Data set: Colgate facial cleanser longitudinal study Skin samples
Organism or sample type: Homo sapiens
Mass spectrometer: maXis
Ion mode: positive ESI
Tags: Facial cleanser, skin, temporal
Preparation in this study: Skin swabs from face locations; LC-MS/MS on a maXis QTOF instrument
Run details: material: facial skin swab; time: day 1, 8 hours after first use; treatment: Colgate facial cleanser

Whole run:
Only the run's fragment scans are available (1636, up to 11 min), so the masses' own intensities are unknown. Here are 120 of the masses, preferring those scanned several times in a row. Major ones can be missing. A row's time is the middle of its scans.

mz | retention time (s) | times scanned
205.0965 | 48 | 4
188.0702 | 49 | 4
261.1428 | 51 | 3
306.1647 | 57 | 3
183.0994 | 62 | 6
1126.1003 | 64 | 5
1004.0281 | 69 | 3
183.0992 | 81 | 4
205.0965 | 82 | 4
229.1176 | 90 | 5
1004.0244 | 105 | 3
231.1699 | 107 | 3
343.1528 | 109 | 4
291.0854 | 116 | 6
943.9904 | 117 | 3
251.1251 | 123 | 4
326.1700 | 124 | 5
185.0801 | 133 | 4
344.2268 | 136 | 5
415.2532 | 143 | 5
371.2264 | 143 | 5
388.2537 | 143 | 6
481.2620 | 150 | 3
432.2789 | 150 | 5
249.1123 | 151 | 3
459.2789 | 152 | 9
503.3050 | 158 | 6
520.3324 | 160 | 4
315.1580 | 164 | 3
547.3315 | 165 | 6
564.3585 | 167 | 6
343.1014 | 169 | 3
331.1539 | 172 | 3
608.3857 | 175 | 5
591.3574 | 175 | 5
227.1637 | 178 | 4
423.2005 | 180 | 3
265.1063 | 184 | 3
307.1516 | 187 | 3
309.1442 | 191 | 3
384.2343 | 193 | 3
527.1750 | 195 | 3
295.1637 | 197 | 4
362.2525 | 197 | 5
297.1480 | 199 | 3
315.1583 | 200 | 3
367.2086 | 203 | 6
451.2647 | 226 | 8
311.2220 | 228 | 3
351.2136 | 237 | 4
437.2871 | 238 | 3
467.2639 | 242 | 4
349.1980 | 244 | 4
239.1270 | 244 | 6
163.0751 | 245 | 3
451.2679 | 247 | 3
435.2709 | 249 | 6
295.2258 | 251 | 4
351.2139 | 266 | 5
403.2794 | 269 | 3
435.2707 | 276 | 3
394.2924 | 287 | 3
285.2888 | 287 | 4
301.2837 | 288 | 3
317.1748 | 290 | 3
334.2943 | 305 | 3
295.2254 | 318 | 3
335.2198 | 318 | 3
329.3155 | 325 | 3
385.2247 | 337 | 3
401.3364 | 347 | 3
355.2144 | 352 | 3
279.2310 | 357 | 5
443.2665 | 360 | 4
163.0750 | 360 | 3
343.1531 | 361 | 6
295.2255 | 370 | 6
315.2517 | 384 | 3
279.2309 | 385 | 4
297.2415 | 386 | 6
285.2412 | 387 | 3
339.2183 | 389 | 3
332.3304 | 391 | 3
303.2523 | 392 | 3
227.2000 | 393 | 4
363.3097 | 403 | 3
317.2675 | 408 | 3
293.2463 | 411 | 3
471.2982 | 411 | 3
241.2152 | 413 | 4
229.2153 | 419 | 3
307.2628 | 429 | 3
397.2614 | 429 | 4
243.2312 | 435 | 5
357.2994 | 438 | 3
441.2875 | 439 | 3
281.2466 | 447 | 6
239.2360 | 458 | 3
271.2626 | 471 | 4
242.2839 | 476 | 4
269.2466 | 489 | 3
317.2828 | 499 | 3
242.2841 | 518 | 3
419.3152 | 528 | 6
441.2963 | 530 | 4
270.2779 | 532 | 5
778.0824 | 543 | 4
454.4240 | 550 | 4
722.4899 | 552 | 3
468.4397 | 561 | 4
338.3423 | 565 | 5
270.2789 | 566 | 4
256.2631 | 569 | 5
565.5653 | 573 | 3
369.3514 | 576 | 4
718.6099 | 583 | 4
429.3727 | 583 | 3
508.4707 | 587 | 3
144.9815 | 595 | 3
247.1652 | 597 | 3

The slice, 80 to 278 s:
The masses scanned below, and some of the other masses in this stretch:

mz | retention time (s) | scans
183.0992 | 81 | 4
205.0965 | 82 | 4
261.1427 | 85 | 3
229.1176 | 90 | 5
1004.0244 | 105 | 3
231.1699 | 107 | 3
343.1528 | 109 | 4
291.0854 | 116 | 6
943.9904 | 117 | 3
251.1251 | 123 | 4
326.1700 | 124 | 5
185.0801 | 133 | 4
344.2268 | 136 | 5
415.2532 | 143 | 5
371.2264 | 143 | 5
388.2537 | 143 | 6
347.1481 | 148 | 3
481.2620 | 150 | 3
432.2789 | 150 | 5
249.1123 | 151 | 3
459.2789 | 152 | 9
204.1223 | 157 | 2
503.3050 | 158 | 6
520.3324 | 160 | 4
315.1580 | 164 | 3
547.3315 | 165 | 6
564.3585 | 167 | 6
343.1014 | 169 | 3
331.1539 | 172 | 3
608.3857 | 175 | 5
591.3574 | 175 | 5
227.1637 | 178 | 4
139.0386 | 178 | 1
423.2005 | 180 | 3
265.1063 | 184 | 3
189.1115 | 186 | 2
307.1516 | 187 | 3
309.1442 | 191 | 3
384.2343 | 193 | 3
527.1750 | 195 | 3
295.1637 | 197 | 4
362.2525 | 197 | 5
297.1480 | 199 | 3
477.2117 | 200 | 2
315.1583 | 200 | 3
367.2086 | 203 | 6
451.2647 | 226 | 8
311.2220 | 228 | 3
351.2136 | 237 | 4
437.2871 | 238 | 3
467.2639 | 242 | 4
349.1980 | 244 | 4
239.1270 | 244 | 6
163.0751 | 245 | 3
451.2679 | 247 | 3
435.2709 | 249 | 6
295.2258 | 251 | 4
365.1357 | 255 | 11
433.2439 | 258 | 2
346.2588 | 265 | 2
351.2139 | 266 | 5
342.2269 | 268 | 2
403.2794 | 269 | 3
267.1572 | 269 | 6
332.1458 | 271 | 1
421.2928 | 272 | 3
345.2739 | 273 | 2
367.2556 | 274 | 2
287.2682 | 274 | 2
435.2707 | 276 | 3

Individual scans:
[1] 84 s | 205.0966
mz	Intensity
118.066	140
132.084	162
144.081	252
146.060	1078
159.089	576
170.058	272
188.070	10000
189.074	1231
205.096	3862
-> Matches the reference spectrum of Tryptophan. Formula C11H12N2O2, ion [M+H]+, structure NC(Cc1c[nH]c2ccccc12)C(=O)O. Ambiguous: O=C(O)CNCc1c[nH]c2ccccc12 fits too. Compound class: Indoles and derivatives.
Peak formulas, by exact mass: 118.066 = C8H8N+ (C3H5NO2 lost); 144.081 = C10H10N+ (CH3NO2 lost); 146.060 = C9H8NO+ (C2H5NO lost); 188.070 = C11H10NO2+ (NH3 lost); 205.096 = C11H13N2O2+ (precursor)

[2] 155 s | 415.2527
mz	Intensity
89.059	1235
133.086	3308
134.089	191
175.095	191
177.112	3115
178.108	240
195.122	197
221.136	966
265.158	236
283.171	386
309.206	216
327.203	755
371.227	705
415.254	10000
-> Ion formula C18H39O10+; adduct and structure open. Class: Organooxygen compounds. Possibly formed in the source.
Peak formulas, by exact mass: 89.059 = C4H9O2+; 133.086 = C6H13O3+; 175.095 = C8H15O4+; 177.112 = C8H17O4+; 195.122 = C8H19O5+; 221.136 = C10H21O5+ (C8H18O5 lost); 327.203 = C14H31O8+ (C4H8O2 lost); 371.227 = C16H35O9+ (C2H4O lost); 415.254 = C18H39O10+ (precursor)

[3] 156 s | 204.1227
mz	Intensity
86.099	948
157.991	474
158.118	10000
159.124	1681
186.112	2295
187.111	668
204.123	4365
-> Ion formula C9H18NO4+; adduct and structure open. Class: Carboxylic acids and derivatives.
Peak formulas, by exact mass: 158.118 = C8H16NO2+ (CH2O2 lost); 186.112 = C9H16NO3+ (H2O lost); 204.123 = C9H18NO4+ (precursor)

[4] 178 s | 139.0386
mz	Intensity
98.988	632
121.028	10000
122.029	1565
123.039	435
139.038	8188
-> Ion formula C7H7O3+; adduct and structure open. Possibly formed in the source.
Peak formulas, by exact mass: 121.028 = C7H5O2+ (H2O lost); 139.038 = C7H7O3+ (precursor)

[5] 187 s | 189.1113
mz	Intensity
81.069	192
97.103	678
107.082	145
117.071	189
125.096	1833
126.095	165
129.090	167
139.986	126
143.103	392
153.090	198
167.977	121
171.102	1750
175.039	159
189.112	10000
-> Putatively Azelaic acid (C9H16O4, [M+H]+): O=C(O)CCCCCCCC(=O)O. Compound class: Fatty Acyls.
Peak formulas, by exact mass: 125.096 = C8H13O+ (CH2O2 + H2O lost); 153.090 = C9H13O2+ (2 H2O lost); 171.102 = C9H15O3+ (H2O lost); 189.112 = C9H17O4+ (precursor)

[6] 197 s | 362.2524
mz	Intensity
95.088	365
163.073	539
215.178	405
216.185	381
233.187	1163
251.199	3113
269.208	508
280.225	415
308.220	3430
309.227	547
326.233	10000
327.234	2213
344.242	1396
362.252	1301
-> C18H36NO6+; most likely C18H35NO6 as [M+H]+. No structure assigned. Class: Carboxylic acids and derivatives.
Structure candidates for C18H35NO6 [M+H]+, most likely first: O=C(O)CNC(=O)CCCCCCCC(O)C(O)CCCCCCO (in silico) 17%; other 83%
Peak formulas, by exact mass: 215.178 = C16H23+; 251.199 = C16H27O2+; 280.225 = C17H30NO2+; 308.220 = C18H30NO3+ (3 H2O lost); 309.227 = C15H33O6+ (C3H3N lost); 326.233 = C18H32NO4+ (2 H2O lost); 344.242 = C18H34NO5+ (H2O lost)

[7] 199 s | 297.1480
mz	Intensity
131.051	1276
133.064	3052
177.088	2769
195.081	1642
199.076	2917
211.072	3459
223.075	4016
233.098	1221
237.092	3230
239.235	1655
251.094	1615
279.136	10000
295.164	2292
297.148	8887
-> Ion formula C19H21O3+; adduct and structure open.
Structure candidates for C19H20O3 [M+H]+, most likely first: Cryptotanshinone, CC1COC2=C1C(=O)C(=O)c1c2ccc2c1CCCC2(C)C 25%; CC1CC2=C(O1)c1ccc3c(c1C(=O)C2=O)CCCC3(C)C 14%; CC1CC2=C(O1)C(=O)c1c(ccc3c1CCCC3(C)C)C2=O 14%; Sageone, CC1COC2=C1C(=O)c1ccc3c(c1C2=O)CCCC3(C)C 6%; acerogenin E, O=C1CCCCc2ccc(O)c(c2)-c2cc(ccc2O)CC1 3%; other 38%
Peak formulas, by exact mass: 133.064 = C9H9O+ (C10H12O2 lost); 195.081 = C14H11O+ (C5H10O2 lost); 199.076 = C13H11O2+ (C6H10O lost); 223.075 = C15H11O2+ (C4H10O lost); 237.092 = C16H13O2+ (C3H8O lost); 279.136 = C19H19O2+ (H2O lost); 297.148 = C19H21O3+ (precursor)

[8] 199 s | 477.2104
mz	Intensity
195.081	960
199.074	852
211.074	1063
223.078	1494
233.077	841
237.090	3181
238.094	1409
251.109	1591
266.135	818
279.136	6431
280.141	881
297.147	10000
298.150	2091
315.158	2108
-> C25H33O9+; most likely C25H32O9 as [M+H]+. No structure assigned.
Peak formulas, by exact mass: 195.081 = C14H11O+; 199.074 = C13H11O2+; 211.074 = C14H11O2+; 237.090 = C16H13O2+; 279.136 = C19H19O2+ (C6H14O7 lost); 297.147 = C19H21O3+ (C6H12O6 lost); 315.158 = C19H23O4+ (C6H10O5 lost)

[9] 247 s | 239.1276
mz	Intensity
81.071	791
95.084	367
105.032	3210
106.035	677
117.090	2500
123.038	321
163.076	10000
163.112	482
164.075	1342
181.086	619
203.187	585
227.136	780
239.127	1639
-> C13H19O4+; most likely C13H18O4 as [M+H]+. No structure assigned. Class: Benzene and substituted derivatives.
Peak formulas, by exact mass: 81.071 = C6H9+ (C7H10O4 lost); 117.090 = C6H13O2+ (C7H6O2 lost); 163.076 = C10H11O2+ (C3H8O2 lost); 163.112 = C11H15O+ (C2H4O3 lost); 181.086 = C10H13O3+ (C3H6O lost); 239.127 = C13H19O4+ (precursor)

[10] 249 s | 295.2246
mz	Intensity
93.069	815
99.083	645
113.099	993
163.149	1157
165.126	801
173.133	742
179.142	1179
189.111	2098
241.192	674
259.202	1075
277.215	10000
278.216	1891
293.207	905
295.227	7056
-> Ion formula C18H31O3+; adduct and structure open. Class: Fatty Acyls.
Peak formulas, by exact mass: 93.069 = C7H9+; 163.149 = C12H19+ (C6H12O3 lost); 165.126 = C11H17O+ (C7H14O2 lost); 179.142 = C12H19O+ (C6H12O2 lost); 277.215 = C18H29O2+ (H2O lost); 295.227 = C18H31O3+ (precursor)

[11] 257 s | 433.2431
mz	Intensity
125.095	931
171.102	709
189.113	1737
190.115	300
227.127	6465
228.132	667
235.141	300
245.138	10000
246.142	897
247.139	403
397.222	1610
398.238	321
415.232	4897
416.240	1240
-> Best ion formula, uncertain: C21H37O9+.
Peak formulas, by exact mass: 125.095 = C8H13O+; 171.102 = C9H15O3+; 189.113 = C9H17O4+; 227.127 = C12H19O4+; 245.138 = C12H21O5+ (C9H16O4 lost); 397.222 = C21H33O7+ (2 H2O lost); 415.232 = C21H35O8+ (H2O lost)

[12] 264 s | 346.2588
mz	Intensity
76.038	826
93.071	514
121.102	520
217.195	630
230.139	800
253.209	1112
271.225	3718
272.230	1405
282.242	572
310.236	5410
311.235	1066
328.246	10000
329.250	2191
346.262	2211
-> C18H36NO5+; most likely C18H35NO5 as [M+H]+. No structure assigned. Class: Carboxylic acids and derivatives.
Structure candidates for C18H35NO5 [M+H]+, most likely first: CCCCCCC(O)C(O)CCCCCCCC(=O)NCC(=O)O (in silico) 5%; O=C(O)CNC(=O)CCCCCCCC(O)CCCCCCCO (in silico) 4%; O=C(O)CNC(=O)CCCCCCCCC(O)CCCCCCO (in silico) 4%; other 87%
Peak formulas, by exact mass: 76.038 = C2H6NO2+; 121.102 = C9H13+; 217.195 = C16H25+; 230.139 = C11H20NO4+ (C7H16O lost); 271.225 = C16H31O3+ (C2H5NO2 lost); 282.242 = C17H32NO2+ (CH2O2 + H2O lost); 310.236 = C18H32NO3+ (2 H2O lost); 328.246 = C18H34NO4+ (H2O lost); 346.262 = C18H36NO5+ (precursor)

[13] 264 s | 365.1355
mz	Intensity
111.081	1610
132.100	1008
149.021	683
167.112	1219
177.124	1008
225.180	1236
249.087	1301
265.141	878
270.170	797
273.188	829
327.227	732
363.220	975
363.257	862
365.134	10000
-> By mass alone: 111.081 C7H11O+.

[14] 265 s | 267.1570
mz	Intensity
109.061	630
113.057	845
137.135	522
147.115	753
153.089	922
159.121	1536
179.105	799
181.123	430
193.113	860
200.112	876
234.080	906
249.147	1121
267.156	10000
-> Best ion formula, uncertain: C13H24NaO4+. This scan alone may not settle the call.
Structure candidates for C13H24O4 [M+Na]+, most likely first: 6-(1-hydroxybutyl)-2,2,6-trimethyloxane-3-carboxylic acid, CCCC(O)C1(C)CCC(C(=O)O)C(C)(C)O1 11%; other 89%
Peak formulas, by exact mass: 109.061 = C5H10NaO+ (C8H14O3 lost); 113.057 = C4H10NaO2+ (C9H14O2 lost); 153.089 = C7H14NaO2+ (C6H10O2 lost); 179.105 = C9H16NaO2+ (C4H8O2 lost); 181.123 = C11H17O2+; 249.147 = C13H22NaO3+ (H2O lost); 267.156 = C13H24NaO4+ (precursor)

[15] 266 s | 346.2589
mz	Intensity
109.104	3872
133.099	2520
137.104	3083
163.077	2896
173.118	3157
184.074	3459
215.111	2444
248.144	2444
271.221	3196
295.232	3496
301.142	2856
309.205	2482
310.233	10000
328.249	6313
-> Losses from the precursor: H2O to 328.249.

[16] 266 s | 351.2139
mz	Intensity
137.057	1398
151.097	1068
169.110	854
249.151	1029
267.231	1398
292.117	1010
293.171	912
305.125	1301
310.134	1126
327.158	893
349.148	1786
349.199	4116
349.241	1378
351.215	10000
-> Best ion formula, uncertain: C20H31O5+. This scan alone may not settle the call.

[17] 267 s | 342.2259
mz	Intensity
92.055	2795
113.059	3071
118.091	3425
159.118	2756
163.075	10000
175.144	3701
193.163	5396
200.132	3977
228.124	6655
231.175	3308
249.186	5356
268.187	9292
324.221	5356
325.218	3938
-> By mass alone: 159.118 C12H15+.

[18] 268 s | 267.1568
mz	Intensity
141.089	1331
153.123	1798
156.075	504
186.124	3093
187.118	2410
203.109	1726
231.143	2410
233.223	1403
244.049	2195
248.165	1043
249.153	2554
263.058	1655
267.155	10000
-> Best ion formula, uncertain: C13H24NaO4+. This scan alone may not settle the call.

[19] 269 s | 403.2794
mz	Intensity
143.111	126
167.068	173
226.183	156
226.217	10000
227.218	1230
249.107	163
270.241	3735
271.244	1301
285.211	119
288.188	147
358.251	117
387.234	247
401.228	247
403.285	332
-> [M+H]+ of C20H38N2O6; a weak lead is CCCCCCCCCCCC(=O)NCCN(CCOCC(=O)O)CC(=O)O or something close to it. This scan alone may not settle the call.
Peak formulas, by exact mass: 226.217 = C14H28NO+ (C6H11NO5 lost); 270.241 = C16H32NO2+ (C4H7NO4 lost)

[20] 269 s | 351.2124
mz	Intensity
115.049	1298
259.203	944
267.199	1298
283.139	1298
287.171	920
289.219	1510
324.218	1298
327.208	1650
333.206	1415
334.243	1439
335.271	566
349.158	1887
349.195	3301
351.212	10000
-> Ion formula C18H32NaO5+; adduct and structure open. Another ion of the same compound would help confirm this. Some main peaks are unassigned, so the spectrum may be mixed.

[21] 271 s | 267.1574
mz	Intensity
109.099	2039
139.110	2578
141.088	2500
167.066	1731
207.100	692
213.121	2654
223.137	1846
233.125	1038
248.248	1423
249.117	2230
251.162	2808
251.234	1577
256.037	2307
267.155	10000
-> Best ion formula, uncertain: C13H24NaO4+. This scan alone may not settle the call.

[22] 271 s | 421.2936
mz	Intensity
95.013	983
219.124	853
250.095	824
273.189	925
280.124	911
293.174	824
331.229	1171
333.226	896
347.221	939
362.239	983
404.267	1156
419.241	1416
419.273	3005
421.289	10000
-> Losses from the precursor: NH3 to 404.267. By mass alone: 95.013 C5H3O2+.

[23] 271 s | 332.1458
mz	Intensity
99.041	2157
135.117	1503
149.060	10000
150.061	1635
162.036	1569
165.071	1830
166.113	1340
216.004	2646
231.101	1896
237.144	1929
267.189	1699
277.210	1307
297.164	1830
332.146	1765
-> Best ion formula, uncertain: C18H22NO5+. This scan alone may not settle the call.
Peak formulas, by exact mass: 135.117 = C10H15+ (C8H7NO5 lost); 149.060 = C9H9O2+ (C9H13NO3 lost); 165.071 = C13H9+ (C5H13NO5 lost); 231.101 = C14H15O3+ (C4H7NO2 lost); 332.146 = C18H22NO5+ (precursor)

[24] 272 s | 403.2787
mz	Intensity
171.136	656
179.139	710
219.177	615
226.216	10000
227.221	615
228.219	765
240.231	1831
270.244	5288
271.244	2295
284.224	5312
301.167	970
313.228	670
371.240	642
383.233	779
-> Best ion formula, uncertain: C20H39N2O6+. This scan alone may not settle the call.
Structure candidates for C20H38N2O6 [M+H]+, most likely first: CCCCCCCCCCCC(=O)NCCN(CCOCC(=O)O)CC(=O)O 34%; other 66%
Peak formulas, by exact mass: 179.139 = C7H19N2O3+; 226.216 = C14H28NO+ (C6H11NO5 lost); 240.231 = C15H30NO+ (C5H9NO5 lost); 270.244 = C16H32NO2+ (C4H7NO4 lost); 313.228 = C20H29N2O+

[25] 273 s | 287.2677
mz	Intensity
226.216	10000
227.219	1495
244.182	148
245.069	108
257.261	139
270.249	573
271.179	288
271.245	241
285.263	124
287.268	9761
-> Best ion formula, uncertain: C16H35N2O2+. This scan alone may not settle the call.
Peak formulas, by exact mass: 226.216 = C14H28NO+ (C2H7NO lost)

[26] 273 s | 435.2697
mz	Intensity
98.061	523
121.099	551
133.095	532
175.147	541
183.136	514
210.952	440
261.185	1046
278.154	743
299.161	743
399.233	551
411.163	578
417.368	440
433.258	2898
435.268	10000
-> By mass alone: 98.061 C5H8NO+.

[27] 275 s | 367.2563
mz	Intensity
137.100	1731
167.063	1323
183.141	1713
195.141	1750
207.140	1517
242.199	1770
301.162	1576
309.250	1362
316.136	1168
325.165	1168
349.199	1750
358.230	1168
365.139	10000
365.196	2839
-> Best ion formula, uncertain: C18H36N2NaO4+. Another ion of the same compound would help confirm this. Some main peaks are unassigned, so the spectrum may be mixed.

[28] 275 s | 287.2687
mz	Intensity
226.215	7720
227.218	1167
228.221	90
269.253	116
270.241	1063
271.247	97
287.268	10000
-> C16H35N2O2+; most likely C16H34N2O2 as [M+H]+. No structure assigned.
Structure candidates for C16H34N2O2 [M+H]+, most likely first: N-[2-(2-hydroxyethylamino)ethyl]dodecanamide, CCCCCCCCCCCC(=O)NCCNCCO 47%; N-(2-aminoethyl)-N-(2-hydroxyethyl)dodecanamide, CCCCCCCCCCCC(=O)N(CCN)CCO 5%; other 48%
Peak formulas, by exact mass: 226.215 = C14H28NO+ (C2H7NO lost); 270.241 = C16H32NO2+ (NH3 lost); 287.268 = C16H35N2O2+ (precursor)

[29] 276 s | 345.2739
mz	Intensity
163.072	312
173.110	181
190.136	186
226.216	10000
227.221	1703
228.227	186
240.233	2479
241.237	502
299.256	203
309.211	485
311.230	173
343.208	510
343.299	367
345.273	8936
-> [M+H]+ of C18H36N2O4; a weak lead is CCCCCCCCCCCC(=O)NCCN(CCO)CC(=O)O or something close to it. This scan alone may not settle the call.
Peak formulas, by exact mass: 226.216 = C14H28NO+ (C4H9NO3 lost); 240.233 = C15H30NO+ (C3H7NO3 lost); 345.273 = C18H37N2O4+ (precursor)

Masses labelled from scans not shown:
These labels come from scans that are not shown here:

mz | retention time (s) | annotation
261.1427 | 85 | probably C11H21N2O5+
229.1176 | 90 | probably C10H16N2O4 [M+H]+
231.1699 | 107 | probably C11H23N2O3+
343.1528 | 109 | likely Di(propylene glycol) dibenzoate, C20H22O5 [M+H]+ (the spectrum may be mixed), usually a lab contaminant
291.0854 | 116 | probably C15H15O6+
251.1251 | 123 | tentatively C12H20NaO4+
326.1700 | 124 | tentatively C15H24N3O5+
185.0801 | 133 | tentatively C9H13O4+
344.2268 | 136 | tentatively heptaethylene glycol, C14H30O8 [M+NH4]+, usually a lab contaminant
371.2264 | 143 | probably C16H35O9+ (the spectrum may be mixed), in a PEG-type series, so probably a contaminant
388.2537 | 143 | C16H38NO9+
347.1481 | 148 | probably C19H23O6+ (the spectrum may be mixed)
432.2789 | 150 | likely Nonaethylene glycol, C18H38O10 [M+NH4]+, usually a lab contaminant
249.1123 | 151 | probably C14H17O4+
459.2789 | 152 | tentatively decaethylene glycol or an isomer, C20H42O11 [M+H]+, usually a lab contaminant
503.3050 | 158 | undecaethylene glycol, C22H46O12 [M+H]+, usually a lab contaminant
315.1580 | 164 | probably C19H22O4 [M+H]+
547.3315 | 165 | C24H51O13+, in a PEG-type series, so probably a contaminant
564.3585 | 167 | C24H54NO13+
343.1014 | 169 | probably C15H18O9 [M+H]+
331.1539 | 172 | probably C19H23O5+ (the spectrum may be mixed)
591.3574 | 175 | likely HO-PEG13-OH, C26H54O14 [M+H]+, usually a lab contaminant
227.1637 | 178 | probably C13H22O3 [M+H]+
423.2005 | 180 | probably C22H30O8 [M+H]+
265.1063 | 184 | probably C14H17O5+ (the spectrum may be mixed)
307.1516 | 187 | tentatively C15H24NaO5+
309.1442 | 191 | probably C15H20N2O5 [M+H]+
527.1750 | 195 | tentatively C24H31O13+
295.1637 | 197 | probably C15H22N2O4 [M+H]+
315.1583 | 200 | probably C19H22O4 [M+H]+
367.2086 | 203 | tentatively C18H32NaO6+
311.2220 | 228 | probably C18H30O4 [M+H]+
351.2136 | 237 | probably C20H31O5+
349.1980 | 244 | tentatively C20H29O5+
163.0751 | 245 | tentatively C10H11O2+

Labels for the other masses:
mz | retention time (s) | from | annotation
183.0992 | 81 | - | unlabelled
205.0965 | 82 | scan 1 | putatively Tryptophan or an isomer, C11H12N2O2 [M+H]+
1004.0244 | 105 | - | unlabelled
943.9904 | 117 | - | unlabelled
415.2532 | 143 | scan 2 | C18H39O10+, in a PEG-type series, so probably a contaminant
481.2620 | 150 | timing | probably [M+Na]+ of the molecule that gives 459.2789 (tentatively decaethylene glycol or an isomer), usually a lab contaminant
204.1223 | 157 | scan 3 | C9H18NO4+
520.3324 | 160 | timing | probably [M+NH4]+ of the molecule that gives 503.3050 (undecaethylene glycol), usually a lab contaminant
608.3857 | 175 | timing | probably [M+NH4]+ of the molecule that gives 591.3574 (likely HO-PEG13-OH), usually a lab contaminant
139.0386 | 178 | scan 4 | C7H7O3+
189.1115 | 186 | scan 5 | putatively Azelaic acid, C9H16O4 [M+H]+
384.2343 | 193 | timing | probably [M+Na]+ of the molecule that gives 362.2525 (C18H35NO6)
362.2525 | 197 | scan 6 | probably C18H35NO6 [M+H]+
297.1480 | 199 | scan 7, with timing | probably [M+H-H2O]+ of the molecule that gives 315.1583 (C19H22O4)
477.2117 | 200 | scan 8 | probably C25H32O9 [M+H]+
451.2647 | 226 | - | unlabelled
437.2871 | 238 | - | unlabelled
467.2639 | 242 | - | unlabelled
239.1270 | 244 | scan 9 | probably C13H18O4 [M+H]+
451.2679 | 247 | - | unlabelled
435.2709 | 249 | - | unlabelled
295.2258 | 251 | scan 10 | C18H31O3+
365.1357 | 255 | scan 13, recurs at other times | unlabelled (perhaps background, or a peak's tail)
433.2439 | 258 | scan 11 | tentatively C21H37O9+
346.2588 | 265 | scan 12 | probably C18H35NO5 [M+H]+
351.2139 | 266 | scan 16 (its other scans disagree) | tentatively C20H31O5+
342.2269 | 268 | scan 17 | unlabelled
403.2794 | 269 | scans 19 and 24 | tentatively CCCCCCCCCCCC(=O)NCCN(CCOCC(=O)O)CC(=O)O or an isomer, C20H38N2O6 [M+H]+, usually a lab contaminant
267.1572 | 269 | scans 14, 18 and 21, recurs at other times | tentatively C13H24NaO4+ (perhaps background, or a peak's tail)
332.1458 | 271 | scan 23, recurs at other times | tentatively C18H22NO5+ (perhaps background, or a peak's tail)
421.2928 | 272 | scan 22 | unlabelled
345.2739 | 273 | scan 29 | tentatively CCCCCCCCCCCC(=O)NCCN(CCO)CC(=O)O or an isomer, C18H36N2O4 [M+H]+, usually a lab contaminant
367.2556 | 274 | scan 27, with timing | probably [M+Na]+ of the molecule that gives 345.2739 (tentatively CCCCCCCCCCCC(=O)NCCN(CCO)CC(=O)O or an isomer), usually a lab contaminant
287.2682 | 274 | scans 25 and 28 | probably C16H34N2O2 [M+H]+
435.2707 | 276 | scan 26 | unlabelled

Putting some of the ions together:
- At 152 s, 2 masses probably come from one molecule, tentatively decaethylene glycol or an isomer (C20H42O11), usually a lab contaminant: 459.2789 [M+H]+ and 481.2620 [M+Na]+.
- At 158 s, 2 masses probably come from one molecule, undecaethylene glycol (C22H46O12), usually a lab contaminant: 503.3050 [M+H]+ and 520.3324 [M+NH4]+.
- At 175 s, 2 masses probably come from one molecule, likely HO-PEG13-OH (C26H54O14), usually a lab contaminant: 591.3574 [M+H]+ and 608.3857 [M+NH4]+.
- At 197 s, 2 masses probably come from one molecule, C18H35NO6: 362.2525 [M+H]+ and 384.2343 [M+Na]+.
- At 200 s, 2 masses probably come from one molecule, C19H22O4: 315.1583 [M+H]+ and 297.1480 [M+H-H2O]+.
- At 273 s, 2 masses probably come from one molecule, tentatively CCCCCCCCCCCC(=O)NCCN(CCO)CC(=O)O or an isomer (C18H36N2O4), usually a lab contaminant: 345.2739 [M+H]+ and 367.2556 [M+Na]+.